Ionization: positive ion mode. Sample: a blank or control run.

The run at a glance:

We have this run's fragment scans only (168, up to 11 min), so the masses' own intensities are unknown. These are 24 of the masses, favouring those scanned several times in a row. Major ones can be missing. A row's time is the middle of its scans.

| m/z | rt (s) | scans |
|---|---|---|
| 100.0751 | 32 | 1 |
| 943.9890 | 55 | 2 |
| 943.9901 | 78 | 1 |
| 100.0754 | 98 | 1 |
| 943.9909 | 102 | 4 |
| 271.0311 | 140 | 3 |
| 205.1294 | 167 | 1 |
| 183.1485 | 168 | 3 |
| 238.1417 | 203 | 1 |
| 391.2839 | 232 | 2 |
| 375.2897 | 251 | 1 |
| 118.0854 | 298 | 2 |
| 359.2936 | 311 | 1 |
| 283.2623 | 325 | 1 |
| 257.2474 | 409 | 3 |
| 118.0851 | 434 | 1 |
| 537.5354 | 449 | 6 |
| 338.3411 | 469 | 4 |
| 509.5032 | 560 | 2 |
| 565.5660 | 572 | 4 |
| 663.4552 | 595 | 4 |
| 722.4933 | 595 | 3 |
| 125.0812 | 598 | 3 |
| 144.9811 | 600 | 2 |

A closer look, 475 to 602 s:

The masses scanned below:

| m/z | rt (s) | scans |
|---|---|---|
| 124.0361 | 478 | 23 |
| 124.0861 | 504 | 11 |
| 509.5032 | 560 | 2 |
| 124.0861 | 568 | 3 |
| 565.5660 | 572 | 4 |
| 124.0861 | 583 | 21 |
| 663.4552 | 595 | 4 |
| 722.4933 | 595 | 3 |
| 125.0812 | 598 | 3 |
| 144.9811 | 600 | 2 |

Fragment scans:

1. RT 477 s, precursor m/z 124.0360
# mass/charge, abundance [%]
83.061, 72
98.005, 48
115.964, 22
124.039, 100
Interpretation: Ion formula probably C4H7NNaO2+. A better scan would help confirm this.

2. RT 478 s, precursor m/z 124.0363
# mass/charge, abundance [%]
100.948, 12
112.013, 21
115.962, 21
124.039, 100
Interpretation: Ion formula probably C4H7NNaO2+. A better scan would help confirm this.

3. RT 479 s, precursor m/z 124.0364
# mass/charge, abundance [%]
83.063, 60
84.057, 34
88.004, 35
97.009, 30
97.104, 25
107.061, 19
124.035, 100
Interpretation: Ion formula probably C4H7NNaO2+. A better scan would help confirm this.

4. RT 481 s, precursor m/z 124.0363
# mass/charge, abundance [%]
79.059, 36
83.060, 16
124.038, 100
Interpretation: Ion formula probably C4H7NNaO2+. A better scan would help confirm this.

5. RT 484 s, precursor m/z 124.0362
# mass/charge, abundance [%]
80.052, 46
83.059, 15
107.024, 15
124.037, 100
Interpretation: Ion formula probably C4H7NNaO2+. A better scan would help confirm this.

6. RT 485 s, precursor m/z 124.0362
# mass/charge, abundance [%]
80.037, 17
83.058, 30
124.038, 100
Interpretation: Ion formula probably C4H7NNaO2+. A better scan would help confirm this.

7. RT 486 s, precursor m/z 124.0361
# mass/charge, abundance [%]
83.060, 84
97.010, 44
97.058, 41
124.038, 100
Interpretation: Ion formula probably C4H7NNaO2+. A better scan would help confirm this.

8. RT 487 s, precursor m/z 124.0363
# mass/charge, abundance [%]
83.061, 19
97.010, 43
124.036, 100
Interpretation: Ion formula probably C4H7NNaO2+. A better scan would help confirm this.

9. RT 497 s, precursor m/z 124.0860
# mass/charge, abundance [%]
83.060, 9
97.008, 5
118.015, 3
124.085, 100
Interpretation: Ion formula probably C6H10N3+. A better scan would help confirm this. Estimated probability 0.87.
Annotated peaks: 83.060 C4H7N2+ (loss of C2H3N) | 124.085 precursor

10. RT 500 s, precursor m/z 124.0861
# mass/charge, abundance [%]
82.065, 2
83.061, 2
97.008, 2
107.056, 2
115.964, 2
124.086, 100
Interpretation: The ion is C6H10N3+. A better scan would help confirm this.

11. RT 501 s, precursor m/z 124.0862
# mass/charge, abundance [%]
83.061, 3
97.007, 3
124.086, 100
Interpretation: Ion formula probably C6H10N3+. A better scan would help confirm this. Estimated probability 0.87.
Annotated peaks: 83.061 C4H7N2+ (loss of C2H3N) | 124.086 precursor

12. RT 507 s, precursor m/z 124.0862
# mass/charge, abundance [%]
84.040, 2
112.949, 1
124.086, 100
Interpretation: The ion is C6H10N3+. A better scan would help confirm this.

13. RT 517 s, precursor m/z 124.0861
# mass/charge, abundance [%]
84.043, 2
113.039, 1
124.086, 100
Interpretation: The ion is C6H10N3+. A better scan would help confirm this.

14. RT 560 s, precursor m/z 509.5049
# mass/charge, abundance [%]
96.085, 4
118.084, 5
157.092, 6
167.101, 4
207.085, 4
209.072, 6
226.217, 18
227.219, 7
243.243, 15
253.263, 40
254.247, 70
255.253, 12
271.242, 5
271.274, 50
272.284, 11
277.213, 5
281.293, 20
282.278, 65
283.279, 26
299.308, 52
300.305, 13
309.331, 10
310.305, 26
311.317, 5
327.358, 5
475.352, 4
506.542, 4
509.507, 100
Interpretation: [M+H]+ of C32H64N2O2; a weak lead is N-[2-(tetradecanoylamino)ethyl]hexadecanamide, CCCCCCCCCCCCCCCC(=O)NCCNC(=O)CCCCCCCCCCCCC or something close to it. A better scan would help confirm this. Estimated probability 0.67.
Annotated peaks: 226.217 C14H28NO+ | 243.243 C14H31N2O+ | 253.263 C16H33N2+ | 254.247 C16H32NO+ | 271.242 C20H31+ | 271.274 C16H35N2O+ | 282.278 C18H36NO+ | 509.507 precursor

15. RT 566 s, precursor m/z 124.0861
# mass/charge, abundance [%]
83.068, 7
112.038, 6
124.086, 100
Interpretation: The ion is C6H10N3+. A better scan would help confirm this.

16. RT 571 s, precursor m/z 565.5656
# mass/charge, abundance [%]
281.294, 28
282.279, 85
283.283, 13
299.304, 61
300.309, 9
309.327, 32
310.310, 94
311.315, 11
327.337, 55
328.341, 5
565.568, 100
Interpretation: [M+H]+ of C36H72N2O2; probably N-[2-(hexadecanoylamino)ethyl]octadecanamide, CCCCCCCCCCCCCCCCCC(=O)NCCNC(=O)CCCCCCCCCCCCCCC or a near isomer. Estimated probability 0.72.
Annotated peaks: 281.294 C18H37N2+ | 282.279 C18H36NO+ | 299.304 C18H39N2O+ | 309.327 C20H41N2+ | 310.310 C20H40NO+ | 327.337 C20H43N2O+ | 565.568 precursor

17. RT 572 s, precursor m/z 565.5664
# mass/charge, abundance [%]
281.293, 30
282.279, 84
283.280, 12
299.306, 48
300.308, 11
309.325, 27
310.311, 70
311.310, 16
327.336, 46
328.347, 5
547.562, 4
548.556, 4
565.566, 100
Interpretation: [M+H]+ of C36H72N2O2; probably N-[2-(hexadecanoylamino)ethyl]octadecanamide, CCCCCCCCCCCCCCCCCC(=O)NCCNC(=O)CCCCCCCCCCCCCCC or a near isomer. Estimated probability 0.72. Class: Fatty Acyls.
Annotated peaks: 281.293 C18H37N2+ | 282.279 C18H36NO+ | 299.306 C18H39N2O+ | 309.325 C20H41N2+ | 310.311 C20H40NO+ | 327.336 C20H43N2O+ | 565.566 precursor

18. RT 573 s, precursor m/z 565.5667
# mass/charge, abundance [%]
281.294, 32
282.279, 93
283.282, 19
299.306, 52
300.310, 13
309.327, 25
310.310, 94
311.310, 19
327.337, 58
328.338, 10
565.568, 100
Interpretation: [M+H]+ of C36H72N2O2; probably N-[2-(hexadecanoylamino)ethyl]octadecanamide, CCCCCCCCCCCCCCCCCC(=O)NCCNC(=O)CCCCCCCCCCCCCCC or a near isomer. Estimated probability 0.73.
Annotated peaks: 281.294 C18H37N2+ | 282.279 C18H36NO+ | 299.306 C18H39N2O+ | 309.327 C20H41N2+ | 310.310 C20H40NO+ | 327.337 C20H43N2O+ | 565.568 precursor

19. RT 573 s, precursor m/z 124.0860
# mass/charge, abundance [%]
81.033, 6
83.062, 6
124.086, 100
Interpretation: Ion formula probably C6H10N3+. A better scan would help confirm this.

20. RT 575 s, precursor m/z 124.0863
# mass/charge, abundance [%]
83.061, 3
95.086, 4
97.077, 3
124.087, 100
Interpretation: The ion is C6H10N3+. Estimated probability 0.92.
Annotated peaks: 83.061 C4H7N2+ (loss of C2H3N) | 97.077 C5H9N2+ (loss of HCN) | 124.087 precursor

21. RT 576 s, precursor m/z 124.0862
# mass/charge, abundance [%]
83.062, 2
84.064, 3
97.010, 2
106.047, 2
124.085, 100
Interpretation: Ion formula probably C6H10N3+. A better scan would help confirm this.

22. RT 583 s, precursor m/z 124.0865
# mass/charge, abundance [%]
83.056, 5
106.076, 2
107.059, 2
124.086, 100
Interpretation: The ion is C6H10N3+.

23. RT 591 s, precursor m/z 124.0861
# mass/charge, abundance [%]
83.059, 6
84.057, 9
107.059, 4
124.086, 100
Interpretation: Ion formula probably C6H10N3+. A better scan would help confirm this.

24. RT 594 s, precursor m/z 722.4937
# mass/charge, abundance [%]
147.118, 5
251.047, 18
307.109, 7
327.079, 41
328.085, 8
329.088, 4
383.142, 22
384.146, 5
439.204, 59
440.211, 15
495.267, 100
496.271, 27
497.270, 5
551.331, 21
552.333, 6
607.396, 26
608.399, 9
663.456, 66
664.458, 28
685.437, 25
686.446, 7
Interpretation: Ion formula probably C44H69NO5P+. Estimated probability 0.58.
Annotated peaks: 147.118 C11H15+ | 439.204 C26H32O4P+ | 440.211 C26H33O4P+• | 495.267 C30H40O4P+ | 551.331 C34H48O4P+ | 663.456 C42H64O4P+ (loss of C2H5NO)

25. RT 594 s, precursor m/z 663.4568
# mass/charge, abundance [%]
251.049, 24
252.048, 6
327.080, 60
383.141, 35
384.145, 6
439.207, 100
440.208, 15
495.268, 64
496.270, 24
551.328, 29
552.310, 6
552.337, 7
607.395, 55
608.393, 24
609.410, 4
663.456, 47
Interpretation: Likely Tris(2,4-di-tert-butylphenyl)phosphate, CC(C)(C)c1ccc(OP(=O)(Oc2ccc(C(C)(C)C)cc2C(C)(C)C)Oc2ccc(C(C)(C)C)cc2C(C)(C)C)c(C(C)(C)C)c1 (C42H63O4P, [M+H]+).

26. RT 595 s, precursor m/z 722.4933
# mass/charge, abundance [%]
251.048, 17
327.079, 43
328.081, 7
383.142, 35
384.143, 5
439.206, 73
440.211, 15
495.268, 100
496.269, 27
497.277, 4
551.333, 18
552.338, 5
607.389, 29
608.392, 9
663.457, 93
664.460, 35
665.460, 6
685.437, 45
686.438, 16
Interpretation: Ion formula probably C44H69NO5P+. Estimated probability 0.58.
Annotated peaks: 439.206 C26H32O4P+ | 495.268 C30H40O4P+ | 607.389 C38H56O4P+ | 663.457 C42H64O4P+ (loss of C2H5NO)

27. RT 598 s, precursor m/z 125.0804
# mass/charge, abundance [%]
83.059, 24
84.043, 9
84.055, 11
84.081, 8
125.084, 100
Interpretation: Ion formula probably C5H9N4+.

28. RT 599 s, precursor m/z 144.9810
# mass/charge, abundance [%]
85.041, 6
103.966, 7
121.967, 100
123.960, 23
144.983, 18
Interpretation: Ion formula probably C2H7ClO3P+. A better scan would help confirm this. Much of the strong signal is not assigned to this ion.

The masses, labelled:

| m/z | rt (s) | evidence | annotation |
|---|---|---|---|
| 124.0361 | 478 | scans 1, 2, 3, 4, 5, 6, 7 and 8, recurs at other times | tentatively C4H7NNaO2+ (perhaps background, or a peak's tail) |
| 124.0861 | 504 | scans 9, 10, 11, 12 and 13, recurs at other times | tentatively C6H10N3+ (perhaps background, or a peak's tail) |
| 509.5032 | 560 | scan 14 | tentatively N-[2-(tetradecanoylamino)ethyl]hexadecanamide or an isomer, C32H64N2O2 [M+H]+, usually a lab contaminant |
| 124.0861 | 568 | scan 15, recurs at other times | probably C6H10N3+ (perhaps background, or a peak's tail) |
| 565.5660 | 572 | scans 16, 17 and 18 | likely N-[2-(hexadecanoylamino)ethyl]octadecanamide or an isomer, C36H72N2O2 [M+H]+, usually a lab contaminant |
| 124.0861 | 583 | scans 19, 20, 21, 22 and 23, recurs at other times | tentatively C6H10N3+ (perhaps background, or a peak's tail) |
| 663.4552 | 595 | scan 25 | likely Tris(2,4-di-tert-butylphenyl)phosphate, C42H63O4P [M+H]+, usually a lab contaminant |
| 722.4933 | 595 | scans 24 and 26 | tentatively C44H69NO5P+ |
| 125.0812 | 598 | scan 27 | tentatively C5H9N4+ |
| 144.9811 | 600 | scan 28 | tentatively C2H7ClO3P+ (the spectrum may be mixed) |